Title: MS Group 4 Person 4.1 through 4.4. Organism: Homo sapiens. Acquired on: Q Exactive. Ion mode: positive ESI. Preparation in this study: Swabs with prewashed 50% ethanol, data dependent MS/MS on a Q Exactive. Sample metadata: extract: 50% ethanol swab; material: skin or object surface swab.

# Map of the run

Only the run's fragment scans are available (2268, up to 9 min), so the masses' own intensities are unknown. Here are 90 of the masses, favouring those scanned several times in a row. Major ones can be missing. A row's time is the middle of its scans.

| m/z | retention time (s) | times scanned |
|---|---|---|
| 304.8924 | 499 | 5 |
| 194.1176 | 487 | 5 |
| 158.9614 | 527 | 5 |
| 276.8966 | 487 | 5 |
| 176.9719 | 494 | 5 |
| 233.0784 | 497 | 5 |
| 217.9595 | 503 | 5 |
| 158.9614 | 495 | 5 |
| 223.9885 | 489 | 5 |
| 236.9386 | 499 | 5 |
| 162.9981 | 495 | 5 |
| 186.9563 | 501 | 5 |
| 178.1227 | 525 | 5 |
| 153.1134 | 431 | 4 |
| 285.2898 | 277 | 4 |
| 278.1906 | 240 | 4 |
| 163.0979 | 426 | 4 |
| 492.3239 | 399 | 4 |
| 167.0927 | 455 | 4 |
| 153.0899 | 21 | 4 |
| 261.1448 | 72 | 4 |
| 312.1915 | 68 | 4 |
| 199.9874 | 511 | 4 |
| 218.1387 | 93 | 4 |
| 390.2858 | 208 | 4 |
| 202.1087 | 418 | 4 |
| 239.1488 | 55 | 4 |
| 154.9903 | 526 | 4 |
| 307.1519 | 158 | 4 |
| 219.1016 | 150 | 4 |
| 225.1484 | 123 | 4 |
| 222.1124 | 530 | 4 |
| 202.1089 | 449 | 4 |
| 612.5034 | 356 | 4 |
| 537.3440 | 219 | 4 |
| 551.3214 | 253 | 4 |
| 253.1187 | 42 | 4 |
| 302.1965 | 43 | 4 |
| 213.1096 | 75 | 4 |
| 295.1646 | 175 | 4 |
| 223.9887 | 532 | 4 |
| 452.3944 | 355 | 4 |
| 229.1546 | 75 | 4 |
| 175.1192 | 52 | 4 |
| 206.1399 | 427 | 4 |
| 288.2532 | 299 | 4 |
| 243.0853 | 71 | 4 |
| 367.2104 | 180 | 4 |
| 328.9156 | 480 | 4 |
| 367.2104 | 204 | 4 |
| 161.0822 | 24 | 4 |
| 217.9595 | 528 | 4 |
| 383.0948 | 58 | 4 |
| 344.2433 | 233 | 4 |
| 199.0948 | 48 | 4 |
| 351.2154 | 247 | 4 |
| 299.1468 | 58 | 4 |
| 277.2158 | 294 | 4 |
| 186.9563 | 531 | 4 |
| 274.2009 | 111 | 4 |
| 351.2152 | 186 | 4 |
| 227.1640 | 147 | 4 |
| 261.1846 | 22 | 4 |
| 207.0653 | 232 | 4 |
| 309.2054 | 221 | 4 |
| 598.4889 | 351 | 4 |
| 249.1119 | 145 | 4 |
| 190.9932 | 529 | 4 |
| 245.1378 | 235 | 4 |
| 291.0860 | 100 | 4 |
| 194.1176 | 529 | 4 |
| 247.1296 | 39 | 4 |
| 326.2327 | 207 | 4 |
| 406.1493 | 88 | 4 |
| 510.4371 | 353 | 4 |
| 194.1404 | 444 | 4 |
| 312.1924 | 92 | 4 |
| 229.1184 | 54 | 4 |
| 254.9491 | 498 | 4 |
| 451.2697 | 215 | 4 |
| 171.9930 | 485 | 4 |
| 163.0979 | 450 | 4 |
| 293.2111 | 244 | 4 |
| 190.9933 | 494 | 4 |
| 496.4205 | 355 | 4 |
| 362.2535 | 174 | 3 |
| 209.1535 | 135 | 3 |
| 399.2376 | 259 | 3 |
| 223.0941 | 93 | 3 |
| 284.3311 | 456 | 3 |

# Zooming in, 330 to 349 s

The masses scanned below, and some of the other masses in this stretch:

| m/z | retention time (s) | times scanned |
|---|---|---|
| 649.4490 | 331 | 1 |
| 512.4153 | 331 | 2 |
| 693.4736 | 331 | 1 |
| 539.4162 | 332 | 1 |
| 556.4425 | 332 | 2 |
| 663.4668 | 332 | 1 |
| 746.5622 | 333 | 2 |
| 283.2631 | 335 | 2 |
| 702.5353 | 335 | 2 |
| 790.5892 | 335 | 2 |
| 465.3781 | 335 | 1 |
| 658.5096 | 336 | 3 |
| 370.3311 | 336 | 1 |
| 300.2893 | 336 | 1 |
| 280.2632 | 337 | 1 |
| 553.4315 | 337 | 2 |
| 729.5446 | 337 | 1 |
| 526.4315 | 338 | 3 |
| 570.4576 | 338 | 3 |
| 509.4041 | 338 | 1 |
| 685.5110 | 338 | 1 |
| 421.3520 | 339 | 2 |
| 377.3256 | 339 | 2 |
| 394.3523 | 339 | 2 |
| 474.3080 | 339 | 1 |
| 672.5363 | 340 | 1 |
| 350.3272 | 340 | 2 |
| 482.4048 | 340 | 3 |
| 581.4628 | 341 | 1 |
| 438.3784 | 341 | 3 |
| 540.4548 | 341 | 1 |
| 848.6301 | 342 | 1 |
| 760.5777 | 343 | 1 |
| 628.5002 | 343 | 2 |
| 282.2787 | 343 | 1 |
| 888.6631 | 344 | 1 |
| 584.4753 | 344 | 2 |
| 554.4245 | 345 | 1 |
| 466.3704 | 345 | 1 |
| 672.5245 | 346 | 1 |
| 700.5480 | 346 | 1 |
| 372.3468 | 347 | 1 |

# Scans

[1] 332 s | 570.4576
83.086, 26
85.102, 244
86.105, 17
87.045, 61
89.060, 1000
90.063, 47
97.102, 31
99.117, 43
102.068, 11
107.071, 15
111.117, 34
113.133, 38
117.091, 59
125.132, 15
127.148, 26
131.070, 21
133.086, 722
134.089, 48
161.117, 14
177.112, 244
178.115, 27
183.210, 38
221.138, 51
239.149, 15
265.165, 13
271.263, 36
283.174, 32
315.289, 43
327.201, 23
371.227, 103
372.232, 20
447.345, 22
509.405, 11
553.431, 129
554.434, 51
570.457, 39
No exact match. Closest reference: Polidocanol, CCCCCCCCCCCCOCCOCCOCCOCCOCCOCCOCCOCCOCCO ([M+NH4]+ 600.4681), shifted by -30.0106 (-CH2O). Formula C29H60O9, [M+NH4]+. The link is tentative.
Peaks:
  570.457 C29H64NO9+ (precursor)
  553.431 C29H61O9+ (loss of NH3)
  371.227 C16H35O9+
  327.201 C14H31O8+
  283.174 C12H27O7+
  271.263 C17H35O2+
  265.165 C12H25O6+
  239.149 C10H23O6+
  221.138 C10H21O5+
  183.210 C13H27+
  177.112 C8H17O4+
  161.117 C8H17O3+
  133.086 C6H13O3+
  131.070 C6H11O3+
  127.148 C9H19+
  125.132 C9H17+
  117.091 C6H13O2+
  113.133 C8H17+
  111.117 C8H15+
  107.071 C4H11O3+
  99.117 C7H15+
  97.102 C7H13+
  89.060 C4H9O2+
  87.045 C4H7O2+
  85.102 C6H13+
  83.086 C6H11+

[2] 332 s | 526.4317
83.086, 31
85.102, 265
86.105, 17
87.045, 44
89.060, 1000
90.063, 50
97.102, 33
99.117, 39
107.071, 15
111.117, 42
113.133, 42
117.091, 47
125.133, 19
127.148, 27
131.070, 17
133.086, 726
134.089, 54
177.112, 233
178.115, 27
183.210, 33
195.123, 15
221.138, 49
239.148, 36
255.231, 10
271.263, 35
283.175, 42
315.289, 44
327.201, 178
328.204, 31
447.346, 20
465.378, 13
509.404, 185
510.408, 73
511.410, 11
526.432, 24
Likely formula C27H56O8 ([M+NH4]+, ion C27H60NO8+). (p = 0.95). Likely class: Organooxygen compounds.
Ranked candidates for C27H56O8 [M+NH4]+:
  19% CCCCCCCCCCCCCOCCOCCOCCOCCOCCOCCOCCO
  10% CCCCCCCCCCCC(C)OCCOCCOCCOCCOCCOCCOCCO (in silico)
  71% something else
Peaks:
  526.432 C27H60NO8+ (precursor)
  509.404 C27H57O8+ (loss of NH3)
  327.201 C14H31O8+
  283.175 C12H27O7+
  117.091 C6H13O2+
  113.133 C8H17+
  111.117 C8H15+
  87.045 C4H7O2+
  85.102 C6H13+

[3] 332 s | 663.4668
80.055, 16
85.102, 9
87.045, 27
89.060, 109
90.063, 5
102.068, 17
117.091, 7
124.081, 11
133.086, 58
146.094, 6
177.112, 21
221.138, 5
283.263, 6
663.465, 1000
Tentatively C13-Alcohol-10-ethoxylate, CCCCCCCCCCCCCOCCOCCOCCOCCOCCOCCOCCOCCOCCOCCO or a related isomer (C33H68O11, [M+Na]+). This ion alone may not settle the call. (p = 0.51).
Peaks:
  663.465 C33H68NaO11+ (precursor)
  283.263 C18H35O2+
  221.138 C10H21O5+
  177.112 C8H17O4+
  133.086 C6H13O3+
  117.091 C6H13O2+
  89.060 C4H9O2+
  87.045 C4H7O2+
  85.102 C6H13+

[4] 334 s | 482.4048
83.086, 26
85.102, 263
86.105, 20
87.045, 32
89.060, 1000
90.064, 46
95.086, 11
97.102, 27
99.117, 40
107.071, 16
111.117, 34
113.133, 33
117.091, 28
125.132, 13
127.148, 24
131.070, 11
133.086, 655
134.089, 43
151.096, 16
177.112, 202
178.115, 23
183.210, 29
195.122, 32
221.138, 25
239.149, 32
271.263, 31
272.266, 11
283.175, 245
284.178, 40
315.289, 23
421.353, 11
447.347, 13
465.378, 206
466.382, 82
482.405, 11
Likely formula C25H52O7 ([M+NH4]+, ion C25H56NO7+). (p = 0.99). Likely class: Organooxygen compounds.
Peaks:
  482.405 C25H56NO7+ (precursor)
  465.378 C25H53O7+ (loss of NH3)
  283.175 C12H27O7+
  85.102 C6H13+

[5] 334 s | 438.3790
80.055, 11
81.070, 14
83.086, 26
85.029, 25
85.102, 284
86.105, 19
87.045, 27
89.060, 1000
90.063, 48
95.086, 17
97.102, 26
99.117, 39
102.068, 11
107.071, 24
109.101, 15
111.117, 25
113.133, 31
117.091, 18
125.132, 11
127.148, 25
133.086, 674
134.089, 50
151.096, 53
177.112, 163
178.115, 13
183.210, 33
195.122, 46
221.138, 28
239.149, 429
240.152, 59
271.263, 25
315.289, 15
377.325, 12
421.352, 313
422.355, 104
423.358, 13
Likely formula C23H48O6 ([M+NH4]+, ion C23H52NO6+). (p = 0.99). Likely class: Organooxygen compounds.
Peaks:
  421.352 C23H49O6+ (loss of NH3)
  239.149 C10H23O6+
  195.122 C8H19O5+
  151.096 C6H15O4+
  85.102 C6H13+

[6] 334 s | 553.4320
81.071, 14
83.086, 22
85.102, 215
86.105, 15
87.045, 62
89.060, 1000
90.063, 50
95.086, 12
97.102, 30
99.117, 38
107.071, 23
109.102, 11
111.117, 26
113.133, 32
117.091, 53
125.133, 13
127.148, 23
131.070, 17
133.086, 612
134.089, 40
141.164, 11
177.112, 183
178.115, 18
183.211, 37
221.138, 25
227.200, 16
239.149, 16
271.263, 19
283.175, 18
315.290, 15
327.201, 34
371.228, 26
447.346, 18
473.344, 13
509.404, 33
Elutes with scan 1, and the two masses fit one molecule, C29H60O9, as [M+NH4]+ there and [M+H]+ here. The ion is then C29H61O9+.
Ranked candidates for C29H60O9 [M+H]+:
  36% CCCCCCCCCCCCCOCCOCCOCCOCCOCCOCCOCCOCCO
  5% CC(C)CCCCCCCCCCOCCOCCOCCOCCOCCOCCOCCOCCO
  59% something else
Peaks:
  177.112 C8H17O4+
  133.086 C6H13O3+
  117.091 C6H13O2+
  89.060 C4H9O2+
  87.045 C4H7O2+
  85.102 C6H13+

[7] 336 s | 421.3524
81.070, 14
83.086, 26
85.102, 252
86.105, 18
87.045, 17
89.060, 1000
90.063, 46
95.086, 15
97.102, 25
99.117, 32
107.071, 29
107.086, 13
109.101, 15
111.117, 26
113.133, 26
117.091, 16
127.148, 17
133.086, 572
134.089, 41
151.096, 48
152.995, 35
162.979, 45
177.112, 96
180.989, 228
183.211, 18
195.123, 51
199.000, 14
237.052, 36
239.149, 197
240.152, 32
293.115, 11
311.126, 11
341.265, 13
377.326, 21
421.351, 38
Comes out with scan 5, and the two masses fit one molecule, C23H48O6, as [M+NH4]+ there and [M+H]+ here. The ion is then C23H49O6+.
Peaks:
  421.351 C23H49O6+ (precursor)
  239.149 C10H23O6+
  195.123 C8H19O5+
  183.211 C13H27+
  151.096 C6H15O4+
  127.148 C9H19+
  117.091 C6H13O2+
  113.133 C8H17+
  111.117 C8H15+
  99.117 C7H15+
  97.102 C7H13+
  85.102 C6H13+

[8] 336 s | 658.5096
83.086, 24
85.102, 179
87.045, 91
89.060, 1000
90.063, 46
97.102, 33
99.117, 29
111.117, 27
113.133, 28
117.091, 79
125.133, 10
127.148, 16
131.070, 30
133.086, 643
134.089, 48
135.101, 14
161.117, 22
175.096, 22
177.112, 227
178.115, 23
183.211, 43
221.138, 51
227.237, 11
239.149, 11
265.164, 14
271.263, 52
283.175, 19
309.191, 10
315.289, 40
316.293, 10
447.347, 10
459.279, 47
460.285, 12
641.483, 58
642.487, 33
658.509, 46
Comes out with scan 3, and the two masses fit one molecule, C33H68O11, as [M+Na]+ there and [M+NH4]+ here. The ion is then C33H72NO11+.
Peaks:
  658.509 C33H72NO11+ (precursor)
  641.483 C33H69O11+ (loss of NH3)
  315.289 C19H39O3+
  309.191 C14H29O7+
  283.175 C12H27O7+
  271.263 C17H35O2+
  265.164 C12H25O6+
  239.149 C10H23O6+
  227.237 C15H31O+
  221.138 C10H21O5+
  177.112 C8H17O4+
  175.096 C8H15O4+
  161.117 C8H17O3+
  135.101 C6H15O3+
  133.086 C6H13O3+
  131.070 C6H11O3+
  127.148 C9H19+
  125.133 C9H17+
  117.091 C6H13O2+
  113.133 C8H17+
  111.117 C8H15+
  99.117 C7H15+
  97.102 C7H13+
  89.060 C4H9O2+
  87.045 C4H7O2+
  85.102 C6H13+
  83.086 C6H11+

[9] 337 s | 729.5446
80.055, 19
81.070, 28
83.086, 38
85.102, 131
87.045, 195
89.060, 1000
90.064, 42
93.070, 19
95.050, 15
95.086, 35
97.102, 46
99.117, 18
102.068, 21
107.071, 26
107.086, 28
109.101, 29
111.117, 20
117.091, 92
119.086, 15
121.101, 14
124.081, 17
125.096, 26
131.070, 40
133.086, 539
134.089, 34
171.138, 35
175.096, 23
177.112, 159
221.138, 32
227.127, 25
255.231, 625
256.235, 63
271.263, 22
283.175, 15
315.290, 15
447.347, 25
Fragments with one fitting formula: 133.086 C6H13O3+, 117.091 C6H13O2+, 89.060 C4H9O2+, 87.045 C4H7O2+, 85.102 C6H13+. Often a marker: 133.086 (polyethylene glycol unit), 89.060 (polyethylene glycol unit); isomers are possible.

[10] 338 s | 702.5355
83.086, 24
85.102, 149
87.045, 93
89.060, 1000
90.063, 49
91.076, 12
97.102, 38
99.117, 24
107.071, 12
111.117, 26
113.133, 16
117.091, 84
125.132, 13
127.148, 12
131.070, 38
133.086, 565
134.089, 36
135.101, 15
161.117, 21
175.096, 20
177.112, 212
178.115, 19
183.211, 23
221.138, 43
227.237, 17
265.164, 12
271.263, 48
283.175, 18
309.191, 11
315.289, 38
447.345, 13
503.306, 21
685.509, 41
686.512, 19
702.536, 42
Likely formula C35H72O12 ([M+NH4]+, ion C35H76NO12+). (p = 0.92). Likely class: Organooxygen compounds.
Peaks:
  702.536 C35H76NO12+ (precursor)
  685.509 C35H73O12+ (loss of NH3)
  271.263 C17H35O2+
  221.138 C10H21O5+
  177.112 C8H17O4+
  133.086 C6H13O3+
  117.091 C6H13O2+
  89.060 C4H9O2+
  87.045 C4H7O2+
  85.102 C6H13+

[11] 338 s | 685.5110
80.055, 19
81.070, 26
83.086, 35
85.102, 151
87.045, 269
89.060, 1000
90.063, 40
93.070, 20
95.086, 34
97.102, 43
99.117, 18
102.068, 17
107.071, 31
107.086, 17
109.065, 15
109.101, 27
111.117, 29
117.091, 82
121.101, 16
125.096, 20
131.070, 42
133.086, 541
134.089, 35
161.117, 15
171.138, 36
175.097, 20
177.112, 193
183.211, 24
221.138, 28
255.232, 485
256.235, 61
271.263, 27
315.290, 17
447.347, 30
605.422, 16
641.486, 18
Appears at about the same time as scan 10, and together they fit one molecule, C35H72O12, as [M+NH4]+ there and [M+H]+ here. That would make the ion C35H73O12+.
Peaks:
  255.232 C16H31O2+
  177.112 C8H17O4+
  133.086 C6H13O3+
  131.070 C6H11O3+
  117.091 C6H13O2+
  97.102 C7H13+
  89.060 C4H9O2+
  87.045 C4H7O2+
  85.102 C6H13+

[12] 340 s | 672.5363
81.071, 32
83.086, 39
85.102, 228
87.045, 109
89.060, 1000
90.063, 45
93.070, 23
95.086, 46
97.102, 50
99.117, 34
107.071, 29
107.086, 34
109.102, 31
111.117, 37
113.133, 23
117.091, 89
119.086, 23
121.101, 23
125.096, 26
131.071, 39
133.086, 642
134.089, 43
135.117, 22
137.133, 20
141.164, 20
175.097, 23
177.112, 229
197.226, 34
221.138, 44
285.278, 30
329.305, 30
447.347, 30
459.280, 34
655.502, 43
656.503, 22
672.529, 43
Fragments with one fitting formula: 133.086 C6H13O3+, 117.091 C6H13O2+, 89.060 C4H9O2+, 87.045 C4H7O2+, 85.102 C6H13+. Often a marker: 133.086 (polyethylene glycol unit), 89.060 (polyethylene glycol unit); isomers are possible.

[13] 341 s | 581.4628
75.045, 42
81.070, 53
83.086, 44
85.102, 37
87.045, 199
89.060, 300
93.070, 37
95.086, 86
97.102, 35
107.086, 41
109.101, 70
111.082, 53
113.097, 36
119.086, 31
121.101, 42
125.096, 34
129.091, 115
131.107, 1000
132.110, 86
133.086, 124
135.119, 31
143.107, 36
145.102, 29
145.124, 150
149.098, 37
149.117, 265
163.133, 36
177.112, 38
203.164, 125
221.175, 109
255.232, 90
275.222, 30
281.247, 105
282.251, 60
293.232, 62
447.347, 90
Candidate ion formulas, none certain: C31H65O9+ 0.54. Top candidate: [M+H]+ of C31H64O9. Under C31H65O9+: fragment formulas: 293.232 C15H33O5+, 281.247 C18H33O2+, 255.232 C16H31O2+, 221.175 C11H25O4+, 203.164 C11H23O3+, 149.117 C7H17O3+, 131.107 C7H15O2+, 129.091 C7H13O2+, 121.101 C9H13+, 109.101 C8H13+, 107.086 C8H11+, 95.086 C7H11+, 87.045 C4H7O2+, 83.086 C6H11+, 81.070 C6H9+, 75.045 C3H7O2+.

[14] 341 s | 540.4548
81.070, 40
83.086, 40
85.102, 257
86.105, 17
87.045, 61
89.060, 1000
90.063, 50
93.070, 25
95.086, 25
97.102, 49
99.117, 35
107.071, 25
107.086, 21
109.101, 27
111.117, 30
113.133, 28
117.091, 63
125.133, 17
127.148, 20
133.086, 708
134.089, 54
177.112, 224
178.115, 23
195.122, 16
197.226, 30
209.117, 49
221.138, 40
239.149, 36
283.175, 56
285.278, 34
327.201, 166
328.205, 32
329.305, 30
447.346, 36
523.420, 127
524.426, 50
Fragments with one fitting formula: 133.086 C6H13O3+, 117.091 C6H13O2+, 89.060 C4H9O2+, 87.045 C4H7O2+, 85.102 C6H13+. Often a marker: 133.086 (polyethylene glycol unit), 89.060 (polyethylene glycol unit); isomers are possible.

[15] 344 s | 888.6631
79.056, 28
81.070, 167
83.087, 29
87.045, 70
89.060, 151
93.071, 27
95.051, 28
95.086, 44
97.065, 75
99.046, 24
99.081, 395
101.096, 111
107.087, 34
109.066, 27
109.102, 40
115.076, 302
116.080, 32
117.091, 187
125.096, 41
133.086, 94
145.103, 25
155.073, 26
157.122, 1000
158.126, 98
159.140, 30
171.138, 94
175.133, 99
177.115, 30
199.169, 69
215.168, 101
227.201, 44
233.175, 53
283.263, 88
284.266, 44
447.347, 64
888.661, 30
Fragments with one fitting formula: 157.122 C9H17O2+, 133.086 C6H13O3+, 117.091 C6H13O2+, 115.076 C6H11O2+, 101.096 C6H13O+, 99.081 C6H11O+, 97.065 C6H9O+, 89.060 C4H9O2+, 87.045 C4H7O2+, 81.070 C6H9+. Often a marker: 89.060 (polyethylene glycol unit); isomers are possible.

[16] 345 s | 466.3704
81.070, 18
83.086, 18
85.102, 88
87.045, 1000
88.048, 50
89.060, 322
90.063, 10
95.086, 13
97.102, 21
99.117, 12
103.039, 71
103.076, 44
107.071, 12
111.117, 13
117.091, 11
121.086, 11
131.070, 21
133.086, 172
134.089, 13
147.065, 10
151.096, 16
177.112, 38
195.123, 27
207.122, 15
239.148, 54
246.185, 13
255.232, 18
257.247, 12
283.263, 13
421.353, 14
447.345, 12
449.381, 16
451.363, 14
Fragments with one fitting formula: 133.086 C6H13O3+, 103.039 C4H7O3+, 89.060 C4H9O2+, 87.045 C4H7O2+, 85.102 C6H13+. Often a marker: 133.086 (polyethylene glycol unit), 89.060 (polyethylene glycol unit); isomers are possible.

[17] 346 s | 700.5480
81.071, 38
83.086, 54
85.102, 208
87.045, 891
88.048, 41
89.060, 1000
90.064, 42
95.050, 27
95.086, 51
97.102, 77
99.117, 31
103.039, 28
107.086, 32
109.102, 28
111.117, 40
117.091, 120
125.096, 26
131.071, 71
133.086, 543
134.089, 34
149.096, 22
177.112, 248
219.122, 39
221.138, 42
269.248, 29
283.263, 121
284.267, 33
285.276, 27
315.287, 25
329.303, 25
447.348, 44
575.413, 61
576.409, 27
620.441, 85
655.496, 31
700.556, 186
Fragments with one fitting formula: 133.086 C6H13O3+, 131.071 C6H11O3+, 117.091 C6H13O2+, 97.102 C7H13+, 95.086 C7H11+, 89.060 C4H9O2+, 87.045 C4H7O2+, 85.102 C6H13+, 83.086 C6H11+. Often a marker: 133.086 (polyethylene glycol unit), 89.060 (polyethylene glycol unit); isomers are possible.

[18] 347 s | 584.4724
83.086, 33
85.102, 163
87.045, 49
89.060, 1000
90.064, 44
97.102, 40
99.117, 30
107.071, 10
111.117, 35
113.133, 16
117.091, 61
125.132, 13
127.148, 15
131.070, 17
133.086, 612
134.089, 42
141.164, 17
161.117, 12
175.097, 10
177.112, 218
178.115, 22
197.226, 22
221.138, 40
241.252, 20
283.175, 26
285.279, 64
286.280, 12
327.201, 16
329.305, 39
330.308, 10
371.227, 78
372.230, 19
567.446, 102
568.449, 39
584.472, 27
Tentatively CCCCCCCCCCCCCCOCCOCCOCCOCCOCCOCCOCCOCCO or a related isomer (C30H62O9, [M+NH4]+). (p = 0.65). Likely class: Organooxygen compounds.
Peaks:
  584.472 C30H66NO9+ (precursor)
  567.446 C30H63O9+ (loss of NH3)
  371.227 C16H35O9+
  285.279 C18H37O2+
  221.138 C10H21O5+
  177.112 C8H17O4+
  133.086 C6H13O3+
  117.091 C6H13O2+
  97.102 C7H13+
  89.060 C4H9O2+
  87.045 C4H7O2+
  85.102 C6H13+

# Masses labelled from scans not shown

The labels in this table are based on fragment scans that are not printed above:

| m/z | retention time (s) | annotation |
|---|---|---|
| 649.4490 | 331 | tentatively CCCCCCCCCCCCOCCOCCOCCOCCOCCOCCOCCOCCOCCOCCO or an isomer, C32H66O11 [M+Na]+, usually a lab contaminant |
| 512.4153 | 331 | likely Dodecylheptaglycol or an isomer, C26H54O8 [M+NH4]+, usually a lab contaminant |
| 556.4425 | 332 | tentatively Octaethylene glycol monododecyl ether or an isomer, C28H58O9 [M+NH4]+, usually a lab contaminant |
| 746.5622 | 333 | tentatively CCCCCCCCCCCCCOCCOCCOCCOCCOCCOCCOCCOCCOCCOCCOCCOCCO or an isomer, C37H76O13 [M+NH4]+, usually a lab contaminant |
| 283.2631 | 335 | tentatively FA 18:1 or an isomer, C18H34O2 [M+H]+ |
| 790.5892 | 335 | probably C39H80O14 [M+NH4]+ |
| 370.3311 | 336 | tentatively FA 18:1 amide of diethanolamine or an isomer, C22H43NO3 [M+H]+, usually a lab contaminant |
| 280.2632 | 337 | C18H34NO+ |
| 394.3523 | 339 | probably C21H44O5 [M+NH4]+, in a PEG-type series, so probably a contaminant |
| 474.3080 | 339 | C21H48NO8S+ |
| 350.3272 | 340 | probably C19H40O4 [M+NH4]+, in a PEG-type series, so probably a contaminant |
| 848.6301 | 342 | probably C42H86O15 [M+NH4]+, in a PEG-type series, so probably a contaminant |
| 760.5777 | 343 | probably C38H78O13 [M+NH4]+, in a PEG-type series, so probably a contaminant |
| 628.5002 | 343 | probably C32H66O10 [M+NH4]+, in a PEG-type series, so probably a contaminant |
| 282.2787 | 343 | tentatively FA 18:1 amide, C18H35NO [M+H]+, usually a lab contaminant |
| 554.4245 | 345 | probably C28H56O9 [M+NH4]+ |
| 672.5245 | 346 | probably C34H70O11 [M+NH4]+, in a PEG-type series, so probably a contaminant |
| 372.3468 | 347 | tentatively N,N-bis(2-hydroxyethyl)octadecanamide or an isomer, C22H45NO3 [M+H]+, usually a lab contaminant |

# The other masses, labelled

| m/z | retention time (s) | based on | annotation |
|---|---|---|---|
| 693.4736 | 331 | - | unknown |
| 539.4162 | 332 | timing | probably [M+H]+ of the molecule that gives 556.4425 (tentatively Octaethylene glycol monododecyl ether or an isomer), usually a lab contaminant |
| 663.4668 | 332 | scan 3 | tentatively C13-Alcohol-10-ethoxylate or an isomer, C33H68O11 [M+Na]+, usually a lab contaminant |
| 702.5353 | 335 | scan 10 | probably C35H72O12 [M+NH4]+ |
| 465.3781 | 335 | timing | probably [M+H]+ of the molecule that gives 482.4048 (C25H52O7), in a PEG-type series, so probably a contaminant |
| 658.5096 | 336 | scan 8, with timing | probably [M+NH4]+ of the molecule that gives 663.4668 (tentatively C13-Alcohol-10-ethoxylate or an isomer), usually a lab contaminant |
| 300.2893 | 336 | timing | probably [M+NH4]+ of the molecule that gives 283.2631 (tentatively FA 18:1 or an isomer) |
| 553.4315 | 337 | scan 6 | probably C29H60O9 [M+H]+, in a PEG-type series, so probably a contaminant |
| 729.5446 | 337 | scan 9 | unknown |
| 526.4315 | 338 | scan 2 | probably C27H56O8 [M+NH4]+, in a PEG-type series, so probably a contaminant |
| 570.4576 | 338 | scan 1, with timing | probably [M+NH4]+ of the molecule that gives 553.4315 (C29H60O9), in a PEG-type series, so probably a contaminant |
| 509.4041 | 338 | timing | probably [M+H]+ of the molecule that gives 526.4315 (C27H56O8), in a PEG-type series, so probably a contaminant |
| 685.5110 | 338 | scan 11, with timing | probably [M+H]+ of the molecule that gives 702.5353 (C35H72O12) |
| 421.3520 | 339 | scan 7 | probably C23H48O6 [M+H]+, in a PEG-type series, so probably a contaminant |
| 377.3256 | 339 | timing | probably [M+H]+ of the molecule that gives 394.3523 (C21H44O5), in a PEG-type series, so probably a contaminant |
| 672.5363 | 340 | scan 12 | unknown |
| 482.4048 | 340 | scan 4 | probably C25H52O7 [M+NH4]+, in a PEG-type series, so probably a contaminant |
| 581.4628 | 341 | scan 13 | unknown |
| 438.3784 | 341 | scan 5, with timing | probably [M+NH4]+ of the molecule that gives 421.3520 (C23H48O6), in a PEG-type series, so probably a contaminant |
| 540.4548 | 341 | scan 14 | unknown |
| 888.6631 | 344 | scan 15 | unknown |
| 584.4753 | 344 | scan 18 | tentatively CCCCCCCCCCCCCCOCCOCCOCCOCCOCCOCCOCCOCCO or an isomer, C30H62O9 [M+NH4]+, usually a lab contaminant |
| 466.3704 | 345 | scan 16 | unknown |
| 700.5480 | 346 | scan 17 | unknown |

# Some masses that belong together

- At 332 s, 2 masses probably come from one molecule, tentatively Octaethylene glycol monododecyl ether or an isomer (C28H58O9), usually a lab contaminant: 556.4425 [M+NH4]+ and 539.4162 [M+H]+.
- At 332 s, 2 masses probably come from one molecule, tentatively C13-Alcohol-10-ethoxylate or an isomer (C33H68O11), usually a lab contaminant: 663.4668 [M+Na]+ and 658.5096 [M+NH4]+.
- At 335 s, 2 masses probably come from one molecule, tentatively FA 18:1 or an isomer (C18H34O2): 283.2631 [M+H]+ and 300.2893 [M+NH4]+.
- At 335 s, 2 masses probably come from one molecule, C35H72O12: 702.5353 [M+NH4]+ and 685.5110 [M+H]+.
- At 337 s, 2 masses probably come from one molecule, C29H60O9, in a PEG-type series, so probably a contaminant: 553.4315 [M+H]+ and 570.4576 [M+NH4]+.
- At 338 s, 2 masses probably come from one molecule, C27H56O8, in a PEG-type series, so probably a contaminant: 526.4315 [M+NH4]+ and 509.4041 [M+H]+.
- At 339 s, 2 masses probably come from one molecule, C23H48O6, in a PEG-type series, so probably a contaminant: 421.3520 [M+H]+ and 438.3784 [M+NH4]+.
- At 339 s, 2 masses probably come from one molecule, C21H44O5, in a PEG-type series, so probably a contaminant: 394.3523 [M+NH4]+ and 377.3256 [M+H]+.
- At 340 s, 2 masses probably come from one molecule, C25H52O7, in a PEG-type series, so probably a contaminant: 482.4048 [M+NH4]+ and 465.3781 [M+H]+.